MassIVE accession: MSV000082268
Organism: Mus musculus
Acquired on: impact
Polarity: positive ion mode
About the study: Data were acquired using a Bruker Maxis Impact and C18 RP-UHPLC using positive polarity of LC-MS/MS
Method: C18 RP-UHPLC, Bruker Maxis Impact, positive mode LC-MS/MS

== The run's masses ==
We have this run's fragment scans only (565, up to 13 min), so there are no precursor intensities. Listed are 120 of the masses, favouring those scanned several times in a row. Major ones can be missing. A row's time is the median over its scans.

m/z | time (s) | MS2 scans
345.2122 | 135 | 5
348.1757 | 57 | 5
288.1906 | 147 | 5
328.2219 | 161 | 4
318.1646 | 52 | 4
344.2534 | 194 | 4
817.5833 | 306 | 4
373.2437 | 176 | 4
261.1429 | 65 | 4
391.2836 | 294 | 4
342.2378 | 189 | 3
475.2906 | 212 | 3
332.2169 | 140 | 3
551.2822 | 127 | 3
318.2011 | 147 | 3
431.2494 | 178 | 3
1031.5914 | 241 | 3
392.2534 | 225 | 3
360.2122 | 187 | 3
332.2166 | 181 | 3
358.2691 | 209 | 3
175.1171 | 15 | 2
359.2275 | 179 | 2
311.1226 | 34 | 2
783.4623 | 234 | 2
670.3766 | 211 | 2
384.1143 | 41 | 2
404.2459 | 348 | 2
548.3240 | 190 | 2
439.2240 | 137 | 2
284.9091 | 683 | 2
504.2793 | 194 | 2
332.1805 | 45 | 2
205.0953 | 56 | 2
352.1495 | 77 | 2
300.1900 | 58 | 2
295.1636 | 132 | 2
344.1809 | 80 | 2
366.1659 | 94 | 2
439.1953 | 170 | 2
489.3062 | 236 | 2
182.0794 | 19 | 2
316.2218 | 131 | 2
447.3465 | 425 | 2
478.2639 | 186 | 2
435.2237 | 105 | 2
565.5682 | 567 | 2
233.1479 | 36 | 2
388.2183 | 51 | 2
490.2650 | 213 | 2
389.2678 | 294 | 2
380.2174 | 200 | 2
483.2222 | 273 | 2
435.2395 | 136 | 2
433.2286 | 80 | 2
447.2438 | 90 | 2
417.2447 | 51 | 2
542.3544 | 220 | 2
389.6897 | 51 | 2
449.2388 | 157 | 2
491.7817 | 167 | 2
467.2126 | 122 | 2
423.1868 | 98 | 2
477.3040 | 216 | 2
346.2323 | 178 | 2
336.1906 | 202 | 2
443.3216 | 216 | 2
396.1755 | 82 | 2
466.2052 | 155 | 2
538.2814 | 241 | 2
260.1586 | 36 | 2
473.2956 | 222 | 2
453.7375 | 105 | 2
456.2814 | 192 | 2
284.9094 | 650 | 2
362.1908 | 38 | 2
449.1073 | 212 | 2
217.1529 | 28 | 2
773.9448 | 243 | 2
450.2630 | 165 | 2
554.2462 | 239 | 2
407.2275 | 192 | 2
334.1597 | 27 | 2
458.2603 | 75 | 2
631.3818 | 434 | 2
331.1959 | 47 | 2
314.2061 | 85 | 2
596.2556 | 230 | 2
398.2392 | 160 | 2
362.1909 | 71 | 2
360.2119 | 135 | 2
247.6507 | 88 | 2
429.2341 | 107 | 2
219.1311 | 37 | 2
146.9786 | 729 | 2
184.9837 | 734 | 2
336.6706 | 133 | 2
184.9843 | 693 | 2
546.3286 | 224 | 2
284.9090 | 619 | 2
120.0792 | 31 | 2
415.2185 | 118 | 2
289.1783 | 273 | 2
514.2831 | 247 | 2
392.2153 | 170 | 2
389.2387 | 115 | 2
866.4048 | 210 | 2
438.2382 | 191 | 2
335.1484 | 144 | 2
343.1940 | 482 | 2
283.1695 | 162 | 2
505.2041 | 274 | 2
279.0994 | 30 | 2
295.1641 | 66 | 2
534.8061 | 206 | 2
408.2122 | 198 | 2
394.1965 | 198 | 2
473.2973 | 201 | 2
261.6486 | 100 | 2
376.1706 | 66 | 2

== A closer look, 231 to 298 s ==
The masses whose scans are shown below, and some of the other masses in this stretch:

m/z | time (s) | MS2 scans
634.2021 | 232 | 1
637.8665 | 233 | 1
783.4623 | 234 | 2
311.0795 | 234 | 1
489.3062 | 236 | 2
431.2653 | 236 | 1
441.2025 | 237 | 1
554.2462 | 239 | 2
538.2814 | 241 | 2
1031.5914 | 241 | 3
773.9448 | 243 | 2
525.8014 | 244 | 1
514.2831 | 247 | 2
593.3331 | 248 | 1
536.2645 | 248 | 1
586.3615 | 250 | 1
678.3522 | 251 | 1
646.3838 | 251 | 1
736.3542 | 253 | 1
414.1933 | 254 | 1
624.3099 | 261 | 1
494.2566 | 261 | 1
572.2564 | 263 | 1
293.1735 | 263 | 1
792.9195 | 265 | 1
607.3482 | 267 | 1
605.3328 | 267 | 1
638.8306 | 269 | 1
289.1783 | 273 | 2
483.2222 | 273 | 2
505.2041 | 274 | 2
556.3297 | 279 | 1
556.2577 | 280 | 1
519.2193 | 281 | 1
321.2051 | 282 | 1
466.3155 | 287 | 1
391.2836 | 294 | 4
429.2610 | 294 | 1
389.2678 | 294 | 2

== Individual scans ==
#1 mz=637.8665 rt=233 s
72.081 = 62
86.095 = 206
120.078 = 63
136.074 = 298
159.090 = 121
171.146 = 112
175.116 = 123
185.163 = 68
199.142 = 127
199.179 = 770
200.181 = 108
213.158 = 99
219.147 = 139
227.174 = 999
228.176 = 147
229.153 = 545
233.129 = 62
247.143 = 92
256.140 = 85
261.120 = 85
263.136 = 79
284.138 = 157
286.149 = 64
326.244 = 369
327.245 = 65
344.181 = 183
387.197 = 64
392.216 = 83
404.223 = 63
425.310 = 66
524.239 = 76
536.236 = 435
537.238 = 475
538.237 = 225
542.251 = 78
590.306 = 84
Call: By mass alone: 86.095 C5H12N+, 72.081 C4H10N+. Possible markers: 86.095 (leucine or isoleucine immonium). No formula scored well. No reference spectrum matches.

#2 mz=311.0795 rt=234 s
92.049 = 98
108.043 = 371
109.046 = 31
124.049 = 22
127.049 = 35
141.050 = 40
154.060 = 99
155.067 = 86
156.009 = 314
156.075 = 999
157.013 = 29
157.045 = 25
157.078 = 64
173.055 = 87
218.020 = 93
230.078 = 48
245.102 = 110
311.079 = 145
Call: Likely Sulfadimethoxine, COc1cc(NS(=O)(=O)c2ccc(N)cc2)nc(OC)n1 (C12H14N4O4S, [M+H]+). Likely class: Benzene and substituted derivatives.
Possible structures for C12H14N4O4S [M+H]+ (probability):
- Sulfadimethoxine, COc1cc(NS(=O)(=O)c2ccc(N)cc2)nc(OC)n1, p=0.79
- sulphamoprine, COc1cc(OC)nc(NS(=O)(=O)c2ccc(N)cc2)n1, p=0.09
- Sulfadoxine, COc1ncnc(NS(=O)(=O)c2ccc(N)cc2)c1OC, p=0.05
- other, p=0.07
Annotated peaks:
- 92.049 = C6H6N+ (*c1ccc(N)cc1)
- 108.043 = C6H6NO+
- 154.060 = C6H8N3O2+ (*Nc1cc(OC)nc(OC)n1)
- 156.009 = C6H6NO2S+ (*S(=O)(=O)c1ccc(N)cc1)
- 156.075 = C6H10N3O2+ (*Nc1cc(OC)nc(OC)n1)
- 173.055 = C6H9N2O4+
- 218.020 = C6H8N3O4S+ (*S(=O)(=O)Nc1cc(OC)nc(OC)n1)
- 245.102 = C12H13N4O2+ loss of H2O2S
- 311.079 = precursor

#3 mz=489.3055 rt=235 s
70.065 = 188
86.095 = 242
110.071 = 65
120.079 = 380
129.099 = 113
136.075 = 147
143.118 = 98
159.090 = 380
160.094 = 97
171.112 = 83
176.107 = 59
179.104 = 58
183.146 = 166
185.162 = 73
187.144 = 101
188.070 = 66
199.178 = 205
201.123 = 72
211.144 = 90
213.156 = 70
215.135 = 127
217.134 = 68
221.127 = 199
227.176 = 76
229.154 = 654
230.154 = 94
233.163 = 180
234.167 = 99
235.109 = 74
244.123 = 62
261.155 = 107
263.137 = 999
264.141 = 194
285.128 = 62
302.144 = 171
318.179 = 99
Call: Likely formula C26H40N4O5 ([M+H]+, ion C26H41N4O5+).
Annotated peaks:
- 70.065 = C4H8N+
- 86.095 = C5H12N+
- 143.118 = C7H15N2O+
- 159.090 = C10H11N2+
- 171.112 = C8H15N2O2+
- 176.107 = C11H14NO+
- 179.104 = C11H15O2+
- 183.146 = C10H19N2O+
- 185.162 = C10H21N2O+
- 187.144 = C9H19N2O2+
- 188.070 = C11H10NO2+
- 199.178 = C11H23N2O+
- 201.123 = C9H17N2O3+
- 211.144 = C11H19N2O2+
- 215.135 = C10H19N2O3+
- 221.127 = C12H17N2O2+
- 227.176 = C17H23+
- 233.163 = C14H21N2O+
- 234.167 = C11H24NO4+
- 235.109 = C17H15O+
- 263.137 = C14H19N2O3+
- 302.144 = C16H20N3O3+
- 318.179 = C17H24N3O3+

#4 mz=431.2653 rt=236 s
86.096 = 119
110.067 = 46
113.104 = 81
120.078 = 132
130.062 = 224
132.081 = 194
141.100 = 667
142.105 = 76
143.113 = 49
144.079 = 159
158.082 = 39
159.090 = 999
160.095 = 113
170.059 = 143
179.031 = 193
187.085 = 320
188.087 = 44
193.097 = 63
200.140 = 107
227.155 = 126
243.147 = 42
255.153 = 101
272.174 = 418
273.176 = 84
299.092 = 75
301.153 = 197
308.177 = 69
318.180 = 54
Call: Likely formula C23H34N4O4 ([M+H]+, ion C23H35N4O4+).
Possible structures for C23H34N4O4 [M+H]+ (probability):
- CCC(C)C(N)C(=O)NC(Cc1c[nH]c2ccccc12)C(=O)NC(C(=O)O)C(C)CC, p=0.06
- CCC(C)C(NC(=O)C(Cc1c[nH]c2ccccc12)NC(=O)C(N)CC(C)C)C(=O)O, p=0.04
- other, p=0.90
Annotated peaks:
- 86.096 = C5H12N+
- 132.081 = C9H10N+
- 141.100 = C7H13N2O+
- 144.079 = C10H10N+
- 159.090 = C10H11N2+
- 170.059 = C11H8NO+
- 179.031 = C9H7O4+
- 187.085 = C11H11N2O+
- 193.097 = C10H13N2O2+
- 200.140 = C14H18N+
- 243.147 = C15H19N2O+
- 272.174 = C16H22N3O+

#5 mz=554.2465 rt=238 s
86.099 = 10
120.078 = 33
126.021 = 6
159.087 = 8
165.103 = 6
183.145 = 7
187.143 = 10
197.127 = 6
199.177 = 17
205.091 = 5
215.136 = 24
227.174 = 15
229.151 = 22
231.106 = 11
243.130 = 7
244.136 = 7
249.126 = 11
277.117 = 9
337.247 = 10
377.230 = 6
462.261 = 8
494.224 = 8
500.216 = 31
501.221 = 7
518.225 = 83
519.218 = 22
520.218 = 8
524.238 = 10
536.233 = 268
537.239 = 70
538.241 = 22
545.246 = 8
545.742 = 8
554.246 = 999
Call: Precursor loses H2O to 536.233. Candidate ion formulas, none certain: C29H36N3O8+, score 0.12. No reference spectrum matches.

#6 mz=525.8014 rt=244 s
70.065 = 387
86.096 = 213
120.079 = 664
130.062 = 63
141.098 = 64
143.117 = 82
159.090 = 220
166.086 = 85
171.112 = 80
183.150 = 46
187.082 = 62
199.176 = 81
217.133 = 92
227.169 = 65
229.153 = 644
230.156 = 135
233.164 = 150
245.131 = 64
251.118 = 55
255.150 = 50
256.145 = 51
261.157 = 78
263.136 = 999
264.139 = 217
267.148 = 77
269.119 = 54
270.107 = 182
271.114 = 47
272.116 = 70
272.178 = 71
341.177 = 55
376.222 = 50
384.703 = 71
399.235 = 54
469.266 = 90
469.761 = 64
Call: By mass alone: 86.096 C5H12N+, 70.065 C4H8N+. Possible markers: 86.096 (leucine or isoleucine immonium), 70.065 (proline immonium). No formula scored well. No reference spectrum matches.

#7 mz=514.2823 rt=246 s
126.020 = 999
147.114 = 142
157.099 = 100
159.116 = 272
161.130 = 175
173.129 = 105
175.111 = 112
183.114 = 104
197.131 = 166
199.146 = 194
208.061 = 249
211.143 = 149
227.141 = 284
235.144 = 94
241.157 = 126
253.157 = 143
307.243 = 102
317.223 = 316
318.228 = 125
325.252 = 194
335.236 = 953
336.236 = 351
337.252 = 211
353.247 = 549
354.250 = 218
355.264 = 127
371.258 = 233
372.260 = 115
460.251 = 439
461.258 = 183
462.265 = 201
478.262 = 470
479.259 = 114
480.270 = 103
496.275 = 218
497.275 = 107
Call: Tentatively 7-oxo-taurodeoxycholate, CC(CCC(=O)NCCS(=O)(=O)O)C1CCC2C3C(=O)CC4CC(O)CCC4(C)C3CC(O)C12C (C26H43NO7S, [M+H]+). Likely class: Steroids and steroid derivatives.
Possible structures for C26H43NO7S [M+H]+ (probability):
- 7-oxo-taurodeoxycholate, CC(CCC(=O)NCCS(=O)(=O)O)C1CCC2C3C(=O)CC4CC(O)CCC4(C)C3CC(O)C12C, p=0.68
- other, p=0.32
Annotated peaks:
- 126.020 = C2H8NO3S+
- 147.114 = C11H15+
- 157.099 = C12H13+
- 159.116 = C12H15+
- 161.130 = C12H17+
- 173.129 = C13H17+
- 175.111 = C12H15O+
- 183.114 = C14H15+
- 197.131 = C15H17+
- 199.146 = C15H19+
- 208.061 = C7H14NO4S+
- 227.141 = C16H19O+
- 235.144 = C18H19+
- 241.157 = C17H21O+
- 253.157 = C18H21O+
- 317.223 = C24H29+
- 336.236 = C16H34NO6+
- 355.264 = C21H39O2S+
- 371.258 = C21H39O3S+
- 460.251 = C26H38NO4S+ loss of 3 H2O

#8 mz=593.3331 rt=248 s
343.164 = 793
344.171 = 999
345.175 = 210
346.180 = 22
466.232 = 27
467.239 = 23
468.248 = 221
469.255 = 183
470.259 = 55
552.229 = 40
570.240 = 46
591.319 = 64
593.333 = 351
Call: Likely formula C33H44N4O6 ([M+H]+, ion C33H45N4O6+). Likely class: Tetrapyrroles and derivatives.
Possible structures for C33H44N4O6 [M+H]+ (probability):
- CCC1=C(C)C(=O)NC1CC1=NC(=Cc2[nH]c(CC3NC(=O)C(CC)C3C)c(C)c2CCC(=O)O)C(CCC(=O)O)=C1C (in silico), p=0.12
- CCC=C(C)C(Cc1[nH]c(C=C2N=C(CC3NC(=O)C(C)=C3CC)C(C)=C2CCC(=O)O)c(CCC(=O)O)c1C)NC=O, p=0.04
- other, p=0.84
Annotated peaks:
- 344.171 = C22H22N3O+
- 469.255 = C28H37O6+
- 593.333 = precursor

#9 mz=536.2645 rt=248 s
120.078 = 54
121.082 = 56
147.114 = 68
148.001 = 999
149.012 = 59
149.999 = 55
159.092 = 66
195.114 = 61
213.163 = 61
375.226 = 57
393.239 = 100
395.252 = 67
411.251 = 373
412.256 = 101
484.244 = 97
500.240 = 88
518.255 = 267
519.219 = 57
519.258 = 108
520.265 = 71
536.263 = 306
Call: Appears at about the same time as scan 7, and the two masses fit one molecule, C26H43NO7S, as [M+H]+ there and [M+Na]+ here. Without that clue: [M+Na]+ of C26H43NO7S; a weak lead is CC(CCC(=O)NCCS(=O)(=O)O)C1CCC2C3C(O)CC4CC(O)CCC4(C)C3CC(=O)C12C or something close to it. Likely class: Steroids and steroid derivatives.
Annotated peaks:
- 213.163 = C16H21+
- 536.263 = precursor

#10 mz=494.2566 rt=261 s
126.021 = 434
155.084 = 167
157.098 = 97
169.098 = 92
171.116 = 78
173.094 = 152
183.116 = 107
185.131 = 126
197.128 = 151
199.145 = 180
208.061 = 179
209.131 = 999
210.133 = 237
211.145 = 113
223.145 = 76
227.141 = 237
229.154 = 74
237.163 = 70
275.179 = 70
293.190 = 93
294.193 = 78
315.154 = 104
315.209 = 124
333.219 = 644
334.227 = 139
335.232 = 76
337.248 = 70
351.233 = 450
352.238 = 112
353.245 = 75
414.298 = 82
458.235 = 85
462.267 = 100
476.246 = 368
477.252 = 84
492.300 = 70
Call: The ion is C26H40NO6S+. Likely class: Steroids and steroid derivatives.
Possible structures (probability):
- CC(CCC(=O)NCCS(=O)(=O)O)C1CCC2C3C(O)CC4=CC(=O)CCC4(C)C3CC(O)C12C as [M+H-H2O]+ (in silico), p=0.12
- CC(CCC(=O)NCCS(=O)(=O)O)C1CCC2C3C=CC4=CC(=O)CCC4(C)C3CC(O)C12C as [M+H]+ (in silico), p=0.09
- other, p=0.79
Annotated peaks:
- 126.021 = C2H8NO3S+
- 155.084 = C12H11+
- 169.098 = C13H13+
- 171.116 = C13H15+
- 173.094 = C12H13O+
- 183.116 = C14H15+
- 185.131 = C14H17+
- 199.145 = C15H19+
- 208.061 = C7H14NO4S+
- 209.131 = C16H17+
- 211.145 = C16H19+
- 223.145 = C17H19+
- 227.141 = C16H19O+
- 229.154 = C16H21O+
- 275.179 = C18H27S+
- 315.154 = C19H23O4+
- 335.232 = C24H31O+
- 337.248 = C24H33O+
- 351.233 = C21H35O2S+
- 414.298 = C26H40NO3+ loss of SO3
- 458.235 = C26H36NO4S+ loss of 2 H2O
- 476.246 = C26H38NO5S+ loss of H2O

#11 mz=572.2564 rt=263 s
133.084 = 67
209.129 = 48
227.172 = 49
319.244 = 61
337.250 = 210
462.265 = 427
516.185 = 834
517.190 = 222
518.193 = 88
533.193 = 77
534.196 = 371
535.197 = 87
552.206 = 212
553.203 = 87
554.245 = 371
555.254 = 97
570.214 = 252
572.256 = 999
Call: Candidate ion formulas, none certain: C33H38N3O4S+, score 0.12. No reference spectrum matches.

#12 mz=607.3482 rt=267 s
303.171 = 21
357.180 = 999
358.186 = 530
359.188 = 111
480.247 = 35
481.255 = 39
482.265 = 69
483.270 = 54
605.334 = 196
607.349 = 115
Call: Best ion formula, uncertain: C34H47N4O6+.
Possible structures for C34H46N4O6 [M+H]+ (probability):
- CCC1=C(C)C(Cc2[nH]c(C=C3N=C(CC4NC(=O)C(C)C4CC)C(C)=C3CCC(=O)O)c(CCC(=O)OC)c2C)NC1=O (in silico), p=0.14
- CCC1=C(C)C(Cc2[nH]c(C=C3N=C(CC4NC(=O)C(C)C4CC)C(C)=C3CCC(=O)OC)c(CCC(=O)O)c2C)NC1=O (in silico), p=0.03
- other, p=0.83
Annotated peaks:
- 358.186 = C23H24N3O+
- 483.270 = C29H39O6+
- 607.349 = precursor

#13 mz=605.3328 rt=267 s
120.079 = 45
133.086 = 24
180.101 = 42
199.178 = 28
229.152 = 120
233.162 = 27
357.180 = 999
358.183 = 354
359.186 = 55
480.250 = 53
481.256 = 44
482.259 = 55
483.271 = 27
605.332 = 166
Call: Likely formula C34H44N4O6 ([M+H]+, ion C34H45N4O6+). Likely class: Tetrapyrroles and derivatives.
Possible structures for C34H44N4O6 [M+H]+ (probability):
- C=CC1=C(C)C(Cc2[nH]c(CC3N=C(CC4NC(=O)C(C)C4=CC)C(C)=C3CCC(=O)O)c(CCC(=O)OC)c2C)NC1=O, p=0.14
- other, p=0.86
Annotated peaks:
- 180.101 = C10H14NO2+
- 229.152 = C11H21N2O3+
- 480.250 = C32H34NO3+
- 482.259 = C27H36N3O5+
- 605.332 = precursor

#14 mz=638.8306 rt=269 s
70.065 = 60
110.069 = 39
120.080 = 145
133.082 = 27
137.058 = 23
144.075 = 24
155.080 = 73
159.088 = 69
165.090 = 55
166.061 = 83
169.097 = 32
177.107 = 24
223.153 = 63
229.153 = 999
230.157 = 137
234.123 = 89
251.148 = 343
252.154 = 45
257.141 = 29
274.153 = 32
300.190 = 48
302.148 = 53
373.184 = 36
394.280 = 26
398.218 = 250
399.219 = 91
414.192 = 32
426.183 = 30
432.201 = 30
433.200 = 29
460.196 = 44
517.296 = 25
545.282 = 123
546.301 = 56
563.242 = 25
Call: By mass alone: 70.065 C4H8N+. No formula scored well. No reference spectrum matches.

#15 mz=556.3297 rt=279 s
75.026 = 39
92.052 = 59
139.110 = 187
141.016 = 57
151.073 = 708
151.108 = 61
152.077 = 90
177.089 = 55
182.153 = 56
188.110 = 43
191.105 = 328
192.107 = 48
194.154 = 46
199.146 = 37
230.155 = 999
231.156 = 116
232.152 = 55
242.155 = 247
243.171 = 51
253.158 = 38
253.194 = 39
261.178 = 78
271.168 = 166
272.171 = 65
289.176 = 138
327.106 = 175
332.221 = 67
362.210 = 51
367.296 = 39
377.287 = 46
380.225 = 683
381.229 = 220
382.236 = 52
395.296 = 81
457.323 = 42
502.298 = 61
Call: Likely formula C29H49NO7S ([M+H]+, ion C29H50NO7S+). Likely class: Steroids and steroid derivatives. A better scan would help confirm this.
Annotated peaks:
- 92.052 = C3H10NS+
- 139.110 = C9H15O+
- 141.016 = C6H5O4+
- 151.073 = C9H11O2+
- 177.089 = C11H13O2+
- 182.153 = C11H20NO+
- 191.105 = C12H15O2+
- 194.154 = C12H20NO+
- 230.155 = C12H24NOS+
- 232.152 = C11H22NO4+
- 242.155 = C13H24NOS+
- 243.171 = C17H23O+
- 289.176 = C18H25O3+
- 377.287 = C20H41O6+
- 380.225 = C21H34NO3S+
- 382.236 = C21H36NO3S+
- 457.323 = C29H45O4+
- 502.298 = C29H44NO4S+ loss of 3 H2O

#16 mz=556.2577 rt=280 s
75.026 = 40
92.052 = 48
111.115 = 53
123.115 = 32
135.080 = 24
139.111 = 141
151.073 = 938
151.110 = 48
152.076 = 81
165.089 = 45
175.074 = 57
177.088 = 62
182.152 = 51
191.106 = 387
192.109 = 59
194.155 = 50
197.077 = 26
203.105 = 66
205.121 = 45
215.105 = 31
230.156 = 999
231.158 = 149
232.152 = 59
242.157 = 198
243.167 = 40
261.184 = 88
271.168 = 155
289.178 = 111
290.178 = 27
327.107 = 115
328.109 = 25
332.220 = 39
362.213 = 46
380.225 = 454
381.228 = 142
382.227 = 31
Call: Likely formula C27H41NO9S ([M+H]+, ion C27H42NO9S+).
Possible structures for C27H41NO9S [M+H]+ (probability):
- CSCCNC(=O)C(C)CCCC1(C)CCc2cc(OC3OC(C(=O)O)C(O)C(O)C3O)c(C)c(C)c2O1 (in silico), p=0.17
- other, p=0.83
Annotated peaks:
- 92.052 = C3H10NS+
- 111.115 = C8H15+
- 139.111 = C9H15O+
- 151.073 = C9H11O2+
- 151.110 = C10H15O+
- 165.089 = C10H13O2+
- 175.074 = C11H11O2+
- 177.088 = C11H13O2+
- 182.152 = C11H20NO+
- 191.106 = C12H15O2+
- 203.105 = C13H15O2+
- 205.121 = C13H17O2+
- 230.156 = C12H24NOS+
- 232.152 = C11H22NO4+
- 242.157 = C13H24NOS+
- 327.107 = C12H23O8S+
- 380.225 = C17H34NO8+

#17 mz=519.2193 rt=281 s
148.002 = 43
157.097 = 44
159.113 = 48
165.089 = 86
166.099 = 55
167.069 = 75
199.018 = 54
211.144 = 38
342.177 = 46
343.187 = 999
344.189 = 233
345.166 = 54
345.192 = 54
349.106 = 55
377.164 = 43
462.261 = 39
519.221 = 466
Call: Likely formula C25H36O10 ([M+Na]+, ion C25H36NaO10+).
Annotated peaks:
- 165.089 = C10H13O2+
- 167.069 = C9H11O3+
- 199.018 = C6H8NaO6+
- 349.106 = C12H22NaO10+
- 519.221 = precursor

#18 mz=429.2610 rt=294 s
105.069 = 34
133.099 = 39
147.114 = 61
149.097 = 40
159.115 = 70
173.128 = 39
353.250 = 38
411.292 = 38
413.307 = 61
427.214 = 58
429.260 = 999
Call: The ion is C24H38NaO5+. A better scan would help confirm this.
Annotated peaks:
- 105.069 = C8H9+
- 159.115 = C12H15+
- 429.260 = precursor

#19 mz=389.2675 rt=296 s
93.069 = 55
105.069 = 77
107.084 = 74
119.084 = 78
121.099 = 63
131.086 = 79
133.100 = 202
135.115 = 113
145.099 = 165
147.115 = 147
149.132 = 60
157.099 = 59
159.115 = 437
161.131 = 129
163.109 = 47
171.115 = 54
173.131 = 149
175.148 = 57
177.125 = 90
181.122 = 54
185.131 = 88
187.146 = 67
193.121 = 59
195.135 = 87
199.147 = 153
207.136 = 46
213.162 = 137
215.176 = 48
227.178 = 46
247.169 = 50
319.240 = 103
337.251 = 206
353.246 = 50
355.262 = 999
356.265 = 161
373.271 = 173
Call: The ion is C24H37O4+.

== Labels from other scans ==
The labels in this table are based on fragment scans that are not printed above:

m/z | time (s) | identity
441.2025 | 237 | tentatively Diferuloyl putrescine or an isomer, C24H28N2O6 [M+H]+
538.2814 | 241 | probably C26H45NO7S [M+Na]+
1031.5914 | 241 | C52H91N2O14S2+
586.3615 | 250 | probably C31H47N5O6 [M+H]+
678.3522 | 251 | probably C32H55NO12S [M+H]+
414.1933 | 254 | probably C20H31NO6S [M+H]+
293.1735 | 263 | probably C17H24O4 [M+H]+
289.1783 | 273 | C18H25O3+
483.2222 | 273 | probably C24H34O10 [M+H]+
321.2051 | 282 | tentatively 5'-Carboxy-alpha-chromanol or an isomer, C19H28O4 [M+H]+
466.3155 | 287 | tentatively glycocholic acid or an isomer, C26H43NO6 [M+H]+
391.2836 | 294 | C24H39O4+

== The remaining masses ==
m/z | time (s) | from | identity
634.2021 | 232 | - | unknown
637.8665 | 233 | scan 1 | unknown
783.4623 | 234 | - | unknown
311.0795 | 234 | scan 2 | likely Sulfadimethoxine, C12H14N4O4S [M+H]+, often an added standard
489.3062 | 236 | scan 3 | probably C26H40N4O5 [M+H]+
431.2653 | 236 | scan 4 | probably C23H34N4O4 [M+H]+
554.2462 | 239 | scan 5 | unknown
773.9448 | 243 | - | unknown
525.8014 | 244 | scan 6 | unknown
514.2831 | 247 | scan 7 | tentatively 7-oxo-taurodeoxycholate, C26H43NO7S [M+H]+
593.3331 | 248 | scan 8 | probably C33H44N4O6 [M+H]+
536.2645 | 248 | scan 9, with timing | tentatively CC(CCC(=O)NCCS(=O)(=O)O)C1CCC2C3C(O)CC4CC(O)CCC4(C)C3CC(=O)C12C or an isomer, C26H43NO7S [M+Na]+, though it may just be [M+Na]+ of the molecule that gives 514.2831 (tentatively 7-oxo-taurodeoxycholate)
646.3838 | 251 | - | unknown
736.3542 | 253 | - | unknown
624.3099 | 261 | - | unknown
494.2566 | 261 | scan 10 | C26H40NO6S+
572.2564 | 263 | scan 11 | unknown
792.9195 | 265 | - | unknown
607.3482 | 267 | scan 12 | tentatively C34H47N4O6+
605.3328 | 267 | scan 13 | probably C34H44N4O6 [M+H]+
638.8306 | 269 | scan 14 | unknown
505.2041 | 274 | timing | probably [M+Na]+ of the molecule that gives 483.2222 (C24H34O10)
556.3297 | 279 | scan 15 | probably C29H49NO7S [M+H]+
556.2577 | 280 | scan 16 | probably C27H41NO9S [M+H]+
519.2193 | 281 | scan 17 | probably C25H36O10 [M+Na]+
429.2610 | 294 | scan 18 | probably C24H38NaO5+
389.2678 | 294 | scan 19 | probably C24H37O4+

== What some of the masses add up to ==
- At 273 s, 2 masses probably come from one molecule, C24H34O10: 483.2222 [M+H]+ and 505.2041 [M+Na]+.